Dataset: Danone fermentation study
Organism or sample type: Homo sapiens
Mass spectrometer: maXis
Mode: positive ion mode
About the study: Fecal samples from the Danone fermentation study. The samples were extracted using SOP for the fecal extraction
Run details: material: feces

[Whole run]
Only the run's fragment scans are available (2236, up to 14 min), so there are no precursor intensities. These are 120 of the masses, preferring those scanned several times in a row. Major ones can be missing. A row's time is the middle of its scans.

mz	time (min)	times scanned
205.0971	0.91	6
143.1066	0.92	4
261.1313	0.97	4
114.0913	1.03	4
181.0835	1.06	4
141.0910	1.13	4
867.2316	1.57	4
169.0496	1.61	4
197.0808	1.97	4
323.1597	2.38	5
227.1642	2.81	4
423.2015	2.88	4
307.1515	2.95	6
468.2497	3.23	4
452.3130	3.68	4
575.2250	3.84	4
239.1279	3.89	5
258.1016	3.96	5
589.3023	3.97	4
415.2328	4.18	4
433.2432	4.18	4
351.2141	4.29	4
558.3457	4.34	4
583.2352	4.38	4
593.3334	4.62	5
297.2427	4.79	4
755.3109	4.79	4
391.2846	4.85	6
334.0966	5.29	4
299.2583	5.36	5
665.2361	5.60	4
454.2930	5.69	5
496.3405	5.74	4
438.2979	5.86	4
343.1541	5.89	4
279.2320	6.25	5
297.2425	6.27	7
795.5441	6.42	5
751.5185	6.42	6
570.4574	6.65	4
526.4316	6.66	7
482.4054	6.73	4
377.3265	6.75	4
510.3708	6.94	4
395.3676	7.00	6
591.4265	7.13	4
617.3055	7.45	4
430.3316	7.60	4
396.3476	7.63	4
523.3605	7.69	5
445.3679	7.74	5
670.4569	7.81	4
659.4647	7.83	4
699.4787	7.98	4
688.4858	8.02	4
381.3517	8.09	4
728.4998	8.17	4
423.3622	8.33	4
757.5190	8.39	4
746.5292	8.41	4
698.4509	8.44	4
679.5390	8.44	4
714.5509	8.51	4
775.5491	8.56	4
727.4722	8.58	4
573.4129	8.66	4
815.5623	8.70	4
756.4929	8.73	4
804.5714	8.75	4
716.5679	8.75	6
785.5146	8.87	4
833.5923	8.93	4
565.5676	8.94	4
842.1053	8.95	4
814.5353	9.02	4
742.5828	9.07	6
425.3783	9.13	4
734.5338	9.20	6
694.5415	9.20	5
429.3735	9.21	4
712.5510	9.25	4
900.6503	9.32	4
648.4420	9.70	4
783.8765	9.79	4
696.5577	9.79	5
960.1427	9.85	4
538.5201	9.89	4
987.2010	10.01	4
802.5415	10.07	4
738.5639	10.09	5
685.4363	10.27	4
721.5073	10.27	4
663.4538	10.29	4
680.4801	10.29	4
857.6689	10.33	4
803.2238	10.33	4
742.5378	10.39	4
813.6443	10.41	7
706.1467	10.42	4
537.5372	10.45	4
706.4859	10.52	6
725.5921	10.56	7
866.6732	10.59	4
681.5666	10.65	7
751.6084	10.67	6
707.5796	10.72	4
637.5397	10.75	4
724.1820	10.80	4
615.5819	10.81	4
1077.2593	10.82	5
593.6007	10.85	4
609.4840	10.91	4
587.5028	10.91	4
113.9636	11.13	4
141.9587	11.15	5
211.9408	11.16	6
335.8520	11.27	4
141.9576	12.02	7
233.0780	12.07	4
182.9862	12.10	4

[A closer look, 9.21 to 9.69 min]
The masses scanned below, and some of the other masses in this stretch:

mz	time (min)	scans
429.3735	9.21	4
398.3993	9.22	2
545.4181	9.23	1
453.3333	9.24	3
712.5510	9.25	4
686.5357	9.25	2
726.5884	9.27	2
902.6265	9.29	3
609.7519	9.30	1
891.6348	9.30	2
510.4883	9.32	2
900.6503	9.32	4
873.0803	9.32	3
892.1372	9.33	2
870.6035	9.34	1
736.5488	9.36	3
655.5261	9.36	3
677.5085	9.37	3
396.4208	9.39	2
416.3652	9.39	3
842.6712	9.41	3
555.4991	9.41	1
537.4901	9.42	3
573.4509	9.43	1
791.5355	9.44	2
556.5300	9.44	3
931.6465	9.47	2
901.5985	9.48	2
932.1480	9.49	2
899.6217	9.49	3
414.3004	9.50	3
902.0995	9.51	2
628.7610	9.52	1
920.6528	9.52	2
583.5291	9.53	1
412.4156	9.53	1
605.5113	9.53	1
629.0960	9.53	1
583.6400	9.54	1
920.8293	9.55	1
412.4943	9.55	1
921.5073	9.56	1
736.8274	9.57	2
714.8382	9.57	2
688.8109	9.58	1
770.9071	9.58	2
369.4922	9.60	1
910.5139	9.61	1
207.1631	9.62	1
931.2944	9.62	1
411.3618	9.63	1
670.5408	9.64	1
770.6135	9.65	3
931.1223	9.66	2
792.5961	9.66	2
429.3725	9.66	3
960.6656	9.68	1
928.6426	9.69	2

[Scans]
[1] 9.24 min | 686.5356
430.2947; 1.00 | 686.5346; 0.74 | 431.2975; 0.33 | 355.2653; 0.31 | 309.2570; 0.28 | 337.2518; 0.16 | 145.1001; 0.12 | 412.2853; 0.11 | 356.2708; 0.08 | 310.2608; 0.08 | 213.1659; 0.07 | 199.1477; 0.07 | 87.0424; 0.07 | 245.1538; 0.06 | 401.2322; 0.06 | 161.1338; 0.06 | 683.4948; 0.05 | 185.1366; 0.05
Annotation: Fragments: 430.2947 C26H40NO4+, 309.2570 C23H33+. Ion C42H72NO6+, likely [M+H]+ of C42H71NO6; structure open. Class: Steroids and steroid derivatives.
Possible structures for C42H71NO6 [M+H]+ (probability): CCCCCCCCCCCCCCCC(=O)OC1CCC2(C)C(CCC3C2CC(=O)C2(C)C(C(C)CCC(=O)NCC(=O)O)CCC32)C1 (in silico), p=18% | other, p=82%

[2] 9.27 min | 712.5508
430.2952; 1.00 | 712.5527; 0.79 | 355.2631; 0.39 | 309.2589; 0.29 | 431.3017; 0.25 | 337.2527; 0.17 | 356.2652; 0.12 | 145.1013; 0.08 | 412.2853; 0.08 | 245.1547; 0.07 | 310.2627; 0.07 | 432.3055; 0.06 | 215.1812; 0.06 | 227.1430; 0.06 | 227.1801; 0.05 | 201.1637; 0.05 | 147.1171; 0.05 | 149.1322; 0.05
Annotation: Fragments: 430.2952 C26H40NO4+, 355.2631 C24H35O2+, 337.2527 C24H33O+, 309.2589 C23H33+. Ion C44H74NO6+, likely [M+H]+ of C44H73NO6; structure open.
Possible structures for C44H73NO6 [M+H]+ (probability): CCCCCCCCC=CCCCCCCCC(=O)OC1CCC2(C)C(CCC3C2CC(=O)C2(C)C(C(C)CCC(=O)NCC(=O)O)CCC32)C1 (in silico), p=16% | other, p=84%

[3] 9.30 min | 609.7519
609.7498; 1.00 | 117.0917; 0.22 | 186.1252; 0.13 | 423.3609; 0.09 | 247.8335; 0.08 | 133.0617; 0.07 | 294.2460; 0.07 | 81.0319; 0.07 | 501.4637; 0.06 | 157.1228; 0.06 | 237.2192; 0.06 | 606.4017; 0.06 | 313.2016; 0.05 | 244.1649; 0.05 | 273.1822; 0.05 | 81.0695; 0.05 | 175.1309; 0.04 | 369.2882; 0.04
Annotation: By mass alone: 157.1228 C9H17O2+, 117.0917 C6H13O2+, 81.0695 C6H9+.

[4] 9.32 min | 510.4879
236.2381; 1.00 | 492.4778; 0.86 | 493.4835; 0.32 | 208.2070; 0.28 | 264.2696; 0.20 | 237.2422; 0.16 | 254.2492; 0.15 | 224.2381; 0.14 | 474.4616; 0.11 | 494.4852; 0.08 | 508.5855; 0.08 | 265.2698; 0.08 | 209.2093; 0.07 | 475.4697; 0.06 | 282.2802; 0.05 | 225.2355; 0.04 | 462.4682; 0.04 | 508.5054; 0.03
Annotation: Mass differences fit H2O to 492.4778. Peaks explained: 492.4778 C32H62NO2+, 236.2381 C16H30N+. Tentatively the lipid Cer 32:1;O2 (C32H63NO3, [M+H]+).

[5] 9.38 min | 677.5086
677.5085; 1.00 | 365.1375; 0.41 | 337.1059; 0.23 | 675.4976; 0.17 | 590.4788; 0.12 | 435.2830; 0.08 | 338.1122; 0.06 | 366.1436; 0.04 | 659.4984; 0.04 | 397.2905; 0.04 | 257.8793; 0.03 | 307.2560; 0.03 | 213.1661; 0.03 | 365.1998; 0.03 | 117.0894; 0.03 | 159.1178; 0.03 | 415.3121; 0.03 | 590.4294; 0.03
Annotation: Best ion formula, uncertain: C37H70N2NaO7+. A better scan would help confirm this.

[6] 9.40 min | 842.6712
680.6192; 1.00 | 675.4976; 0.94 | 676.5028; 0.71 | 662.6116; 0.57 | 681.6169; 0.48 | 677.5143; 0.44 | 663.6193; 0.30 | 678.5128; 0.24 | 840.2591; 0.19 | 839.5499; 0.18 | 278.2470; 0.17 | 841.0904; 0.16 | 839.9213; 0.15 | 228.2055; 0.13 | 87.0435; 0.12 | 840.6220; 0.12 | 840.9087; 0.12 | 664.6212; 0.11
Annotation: Mass differences fit C6H10O5 to 680.6192. Assigned ions: 680.6192 C42H82NO5+, 676.5028 C36H70NO10+, 662.6116 C42H80NO4+. Ion C48H92NO10+, likely [M+H]+ of C48H91NO10; structure open.

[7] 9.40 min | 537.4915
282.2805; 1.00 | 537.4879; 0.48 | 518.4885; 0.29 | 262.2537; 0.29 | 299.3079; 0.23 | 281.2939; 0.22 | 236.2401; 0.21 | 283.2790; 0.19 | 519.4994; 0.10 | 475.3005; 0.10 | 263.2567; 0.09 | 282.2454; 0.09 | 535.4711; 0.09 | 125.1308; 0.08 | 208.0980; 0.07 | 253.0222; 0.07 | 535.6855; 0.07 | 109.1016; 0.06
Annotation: Best ion formula, uncertain: C34H65O4+. Another ion of the same compound would help confirm this. Much of the strong signal is not assigned to this ion.

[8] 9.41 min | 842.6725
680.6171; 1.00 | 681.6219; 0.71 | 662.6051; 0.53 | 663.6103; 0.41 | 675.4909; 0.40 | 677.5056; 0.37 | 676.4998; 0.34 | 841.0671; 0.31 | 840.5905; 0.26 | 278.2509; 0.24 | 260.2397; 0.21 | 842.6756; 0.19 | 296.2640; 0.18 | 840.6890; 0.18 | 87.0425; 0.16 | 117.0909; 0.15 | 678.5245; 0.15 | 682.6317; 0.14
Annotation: Mass differences fit C6H10O5 to 680.6171. Peaks explained: 681.6219 C46H81O3+, 680.6171 C42H82NO5+, 663.6103 C46H79O2+, 662.6051 C42H80NO4+. Probably HexCer 42:2;O4, C48H91NO10, as [M+H]+.

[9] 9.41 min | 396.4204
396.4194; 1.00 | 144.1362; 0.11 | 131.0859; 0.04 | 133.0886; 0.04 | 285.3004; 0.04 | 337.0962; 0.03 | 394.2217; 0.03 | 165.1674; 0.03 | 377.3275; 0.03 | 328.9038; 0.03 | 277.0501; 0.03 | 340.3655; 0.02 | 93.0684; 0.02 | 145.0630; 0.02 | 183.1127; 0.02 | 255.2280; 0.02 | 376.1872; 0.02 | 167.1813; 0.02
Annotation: Best ion formula, uncertain: C26H54NO+. A better scan would help confirm this.

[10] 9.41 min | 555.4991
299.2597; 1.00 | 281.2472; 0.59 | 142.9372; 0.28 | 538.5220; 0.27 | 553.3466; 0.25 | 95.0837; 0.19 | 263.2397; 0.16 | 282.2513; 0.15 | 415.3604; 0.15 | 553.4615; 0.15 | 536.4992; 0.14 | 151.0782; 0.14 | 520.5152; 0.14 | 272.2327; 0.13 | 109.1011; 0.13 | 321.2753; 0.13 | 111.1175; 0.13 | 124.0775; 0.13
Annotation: Assigned product ions: 299.2597 C18H35O3+, 281.2472 C18H33O2+, 109.1011 C8H13+. Best ion formula, uncertain: C34H67O5+.

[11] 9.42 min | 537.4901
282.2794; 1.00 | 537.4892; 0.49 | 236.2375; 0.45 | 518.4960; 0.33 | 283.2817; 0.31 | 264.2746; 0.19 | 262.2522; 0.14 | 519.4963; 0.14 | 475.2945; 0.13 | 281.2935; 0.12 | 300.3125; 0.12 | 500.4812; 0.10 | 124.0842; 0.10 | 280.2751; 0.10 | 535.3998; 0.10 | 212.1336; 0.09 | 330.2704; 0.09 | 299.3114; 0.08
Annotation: Best ion formula, uncertain: C34H65O4+. Another ion of the same compound would help confirm this. Much of the strong signal is not assigned to this ion.

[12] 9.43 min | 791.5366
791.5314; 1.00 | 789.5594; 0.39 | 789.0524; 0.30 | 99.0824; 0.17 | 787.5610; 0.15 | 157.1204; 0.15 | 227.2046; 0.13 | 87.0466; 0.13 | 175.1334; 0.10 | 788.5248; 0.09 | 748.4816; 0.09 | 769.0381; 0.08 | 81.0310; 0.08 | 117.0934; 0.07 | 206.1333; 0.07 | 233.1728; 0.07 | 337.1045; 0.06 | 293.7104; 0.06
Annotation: No annotation.

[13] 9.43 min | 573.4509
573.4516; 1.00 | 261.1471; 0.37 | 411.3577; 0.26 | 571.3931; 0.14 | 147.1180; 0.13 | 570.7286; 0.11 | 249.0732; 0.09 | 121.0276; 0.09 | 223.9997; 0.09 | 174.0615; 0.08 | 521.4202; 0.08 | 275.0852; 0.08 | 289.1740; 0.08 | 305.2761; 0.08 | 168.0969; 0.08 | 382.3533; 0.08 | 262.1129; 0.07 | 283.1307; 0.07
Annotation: Best ion formula, uncertain: C36H61O5+. A better scan would help confirm this.

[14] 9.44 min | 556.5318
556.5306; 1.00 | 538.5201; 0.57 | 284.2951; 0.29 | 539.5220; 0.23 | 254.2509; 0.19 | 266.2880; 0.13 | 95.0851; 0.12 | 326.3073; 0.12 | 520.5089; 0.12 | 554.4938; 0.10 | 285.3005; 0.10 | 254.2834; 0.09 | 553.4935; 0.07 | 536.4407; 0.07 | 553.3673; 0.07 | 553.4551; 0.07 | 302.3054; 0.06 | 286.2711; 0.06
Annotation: Mass differences fit H2O to 538.5201, 2 H2O to 520.5089. Ion C34H70NO4+, likely [M+H]+ of C34H69NO4; structure open. A better scan would help confirm this.

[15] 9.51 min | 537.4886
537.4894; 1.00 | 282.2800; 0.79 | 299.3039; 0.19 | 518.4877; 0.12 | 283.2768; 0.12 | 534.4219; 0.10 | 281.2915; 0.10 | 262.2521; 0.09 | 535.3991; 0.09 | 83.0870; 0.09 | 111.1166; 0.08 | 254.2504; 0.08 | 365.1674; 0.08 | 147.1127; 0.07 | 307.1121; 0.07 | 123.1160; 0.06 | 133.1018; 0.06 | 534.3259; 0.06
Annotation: By mass alone: 147.1127 C6H15N2O2+, 133.1018 C10H13+, 123.1160 C9H15+, 111.1166 C8H15+.

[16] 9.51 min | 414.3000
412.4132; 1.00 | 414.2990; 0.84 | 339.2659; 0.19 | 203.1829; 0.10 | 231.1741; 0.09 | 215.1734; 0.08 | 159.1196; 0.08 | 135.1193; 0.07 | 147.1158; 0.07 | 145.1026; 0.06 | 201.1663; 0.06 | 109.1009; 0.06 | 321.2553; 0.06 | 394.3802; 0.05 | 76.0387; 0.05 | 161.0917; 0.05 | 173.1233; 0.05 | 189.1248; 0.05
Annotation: The ion is C26H40NO3+. A better scan would help confirm this.

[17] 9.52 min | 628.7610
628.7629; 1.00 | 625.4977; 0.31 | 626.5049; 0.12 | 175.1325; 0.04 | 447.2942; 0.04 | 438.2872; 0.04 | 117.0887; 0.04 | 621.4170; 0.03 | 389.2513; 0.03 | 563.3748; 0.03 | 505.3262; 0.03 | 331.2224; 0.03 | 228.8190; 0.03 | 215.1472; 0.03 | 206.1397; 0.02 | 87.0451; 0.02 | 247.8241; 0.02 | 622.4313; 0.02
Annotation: Reads as inorganic or metal-containing ion. A better scan would help confirm this.

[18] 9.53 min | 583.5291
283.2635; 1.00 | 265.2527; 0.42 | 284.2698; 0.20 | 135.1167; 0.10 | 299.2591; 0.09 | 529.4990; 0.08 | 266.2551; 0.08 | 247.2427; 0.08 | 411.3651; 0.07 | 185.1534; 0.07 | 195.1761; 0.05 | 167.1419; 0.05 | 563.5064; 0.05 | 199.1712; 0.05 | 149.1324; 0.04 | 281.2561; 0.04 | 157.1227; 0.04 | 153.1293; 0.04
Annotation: The ion is C36H71O5+. Class: Fatty Acyls.

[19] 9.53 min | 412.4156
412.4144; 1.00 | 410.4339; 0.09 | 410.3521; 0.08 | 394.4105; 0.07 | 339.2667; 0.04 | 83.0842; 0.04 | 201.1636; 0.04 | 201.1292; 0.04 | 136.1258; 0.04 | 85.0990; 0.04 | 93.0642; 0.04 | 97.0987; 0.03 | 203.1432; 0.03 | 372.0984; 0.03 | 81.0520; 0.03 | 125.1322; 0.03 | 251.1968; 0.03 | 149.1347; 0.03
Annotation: Best ion formula, uncertain: C26H54NO2+. A better scan would help confirm this.

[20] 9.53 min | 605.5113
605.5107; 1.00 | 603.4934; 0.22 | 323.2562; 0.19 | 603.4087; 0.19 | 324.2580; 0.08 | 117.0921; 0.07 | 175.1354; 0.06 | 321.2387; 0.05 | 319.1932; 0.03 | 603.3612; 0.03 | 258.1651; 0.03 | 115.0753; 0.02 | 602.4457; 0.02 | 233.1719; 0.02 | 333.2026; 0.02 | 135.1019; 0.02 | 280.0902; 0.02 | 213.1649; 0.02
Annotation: The ion is C36H70NaO5+. Another ion of the same compound would help confirm this.

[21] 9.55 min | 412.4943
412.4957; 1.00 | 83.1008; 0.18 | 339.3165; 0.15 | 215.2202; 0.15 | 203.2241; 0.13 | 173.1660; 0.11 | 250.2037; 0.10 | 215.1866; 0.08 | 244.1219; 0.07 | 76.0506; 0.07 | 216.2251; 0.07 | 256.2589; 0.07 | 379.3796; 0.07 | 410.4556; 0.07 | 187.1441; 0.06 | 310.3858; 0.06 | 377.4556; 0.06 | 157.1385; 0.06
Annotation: Mass differences fit H2O + NH3 to 377.4556.

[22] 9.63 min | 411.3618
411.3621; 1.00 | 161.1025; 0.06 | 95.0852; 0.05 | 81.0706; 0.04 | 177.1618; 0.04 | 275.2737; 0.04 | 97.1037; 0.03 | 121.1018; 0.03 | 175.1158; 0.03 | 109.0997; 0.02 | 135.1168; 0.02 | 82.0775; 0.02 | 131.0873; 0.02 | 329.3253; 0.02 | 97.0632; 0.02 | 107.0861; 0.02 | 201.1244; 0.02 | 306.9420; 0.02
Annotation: Best ion formula, uncertain: C29H47O+. A better scan would help confirm this.

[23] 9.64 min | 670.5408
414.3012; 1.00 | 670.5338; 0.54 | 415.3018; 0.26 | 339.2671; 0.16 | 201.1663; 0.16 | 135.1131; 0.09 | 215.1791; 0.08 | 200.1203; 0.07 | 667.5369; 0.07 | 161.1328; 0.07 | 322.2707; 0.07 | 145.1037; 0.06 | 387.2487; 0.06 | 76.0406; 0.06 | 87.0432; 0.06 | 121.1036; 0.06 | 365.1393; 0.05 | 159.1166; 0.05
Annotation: By mass alone: 161.1328 C12H17+, 87.0432 C4H7O2+.

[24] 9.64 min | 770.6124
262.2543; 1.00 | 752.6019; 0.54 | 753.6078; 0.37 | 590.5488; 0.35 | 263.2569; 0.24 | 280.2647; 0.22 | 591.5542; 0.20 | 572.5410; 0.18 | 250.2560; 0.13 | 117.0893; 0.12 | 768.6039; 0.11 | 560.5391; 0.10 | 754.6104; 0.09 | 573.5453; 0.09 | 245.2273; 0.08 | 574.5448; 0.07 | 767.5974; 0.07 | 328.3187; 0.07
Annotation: Assigned ions: 752.6019 C44H82NO8+, 262.2543 C18H32N+. [M+H]+ of HexCer 38:2;O3, C44H83NO9.

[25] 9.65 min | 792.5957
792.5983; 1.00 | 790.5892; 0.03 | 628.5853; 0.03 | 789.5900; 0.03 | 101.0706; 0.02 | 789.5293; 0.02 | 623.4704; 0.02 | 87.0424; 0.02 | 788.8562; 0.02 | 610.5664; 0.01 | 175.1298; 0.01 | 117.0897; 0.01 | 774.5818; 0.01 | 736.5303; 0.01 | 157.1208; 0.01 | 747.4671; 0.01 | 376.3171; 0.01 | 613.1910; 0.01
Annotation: Elutes with scan 24, and together they fit one molecule, C44H83NO9, as [M+H]+ there and [M+Na]+ here. The ion is then C44H83NNaO9+.

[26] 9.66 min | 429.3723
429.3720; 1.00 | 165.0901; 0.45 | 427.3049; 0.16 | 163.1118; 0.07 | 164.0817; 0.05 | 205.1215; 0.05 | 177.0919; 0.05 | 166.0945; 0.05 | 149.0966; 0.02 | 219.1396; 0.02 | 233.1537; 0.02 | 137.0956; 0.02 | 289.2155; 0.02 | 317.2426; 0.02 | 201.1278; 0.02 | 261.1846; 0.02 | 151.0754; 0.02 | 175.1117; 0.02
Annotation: The ion is C29H49O2+. A better scan would help confirm this.

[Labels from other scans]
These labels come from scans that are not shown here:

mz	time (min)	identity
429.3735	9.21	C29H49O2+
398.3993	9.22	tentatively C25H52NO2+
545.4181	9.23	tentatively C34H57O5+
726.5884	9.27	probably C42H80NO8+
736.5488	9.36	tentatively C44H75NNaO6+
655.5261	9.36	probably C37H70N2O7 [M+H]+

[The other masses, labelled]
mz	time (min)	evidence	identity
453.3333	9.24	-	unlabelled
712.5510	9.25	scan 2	probably C44H73NO6 [M+H]+
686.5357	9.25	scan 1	probably C42H71NO6 [M+H]+
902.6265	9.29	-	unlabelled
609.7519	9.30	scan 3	unlabelled
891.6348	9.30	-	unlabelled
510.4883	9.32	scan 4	tentatively Cer 32:1;O2, C32H63NO3 [M+H]+
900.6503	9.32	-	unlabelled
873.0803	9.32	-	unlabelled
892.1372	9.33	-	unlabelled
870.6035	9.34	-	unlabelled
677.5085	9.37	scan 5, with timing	probably [M+Na]+ of the molecule that gives 655.5261 (C37H70N2O7)
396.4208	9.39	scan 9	tentatively C26H54NO+
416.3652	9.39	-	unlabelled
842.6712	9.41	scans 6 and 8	likely HexCer 42:2;O4, C48H91NO10 [M+H]+
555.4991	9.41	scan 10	tentatively C34H67O5+
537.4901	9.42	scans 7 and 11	tentatively C34H65O4+ (the spectrum may be mixed)
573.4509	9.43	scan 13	tentatively C36H61O5+
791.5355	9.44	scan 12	unlabelled
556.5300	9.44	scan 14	probably C34H69NO4 [M+H]+
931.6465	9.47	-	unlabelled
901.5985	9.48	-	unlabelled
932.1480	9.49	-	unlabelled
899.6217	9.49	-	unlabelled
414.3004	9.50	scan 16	probably C26H40NO3+
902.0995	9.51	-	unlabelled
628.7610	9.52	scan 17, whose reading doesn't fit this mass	unlabelled
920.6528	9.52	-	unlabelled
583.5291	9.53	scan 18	C36H71O5+
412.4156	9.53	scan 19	tentatively C26H54NO2+
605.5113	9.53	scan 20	probably C36H70NaO5+
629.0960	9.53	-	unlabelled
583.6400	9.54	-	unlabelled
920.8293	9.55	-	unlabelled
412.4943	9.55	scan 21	unlabelled
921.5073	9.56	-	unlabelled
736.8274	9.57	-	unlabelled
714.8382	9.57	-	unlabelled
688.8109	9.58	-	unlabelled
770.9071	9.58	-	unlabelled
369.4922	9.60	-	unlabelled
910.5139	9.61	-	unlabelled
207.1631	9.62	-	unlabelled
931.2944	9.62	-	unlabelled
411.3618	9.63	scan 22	tentatively C29H47O+
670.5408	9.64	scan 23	unlabelled
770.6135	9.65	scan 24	HexCer 38:2;O3, C44H83NO9 [M+H]+
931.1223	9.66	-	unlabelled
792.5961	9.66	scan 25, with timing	probably [M+Na]+ of the molecule that gives 770.6135 (HexCer 38:2;O3)
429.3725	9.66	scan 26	probably C29H49O2+
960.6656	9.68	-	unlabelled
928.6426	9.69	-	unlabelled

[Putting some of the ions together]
- At 9.36 min, 2 masses probably come from one molecule, C37H70N2O7: 655.5261 [M+H]+ and 677.5085 [M+Na]+.
- At 9.65 min, 2 masses probably come from one molecule, HexCer 38:2;O3 (C44H83NO9): 770.6135 [M+H]+ and 792.5961 [M+Na]+.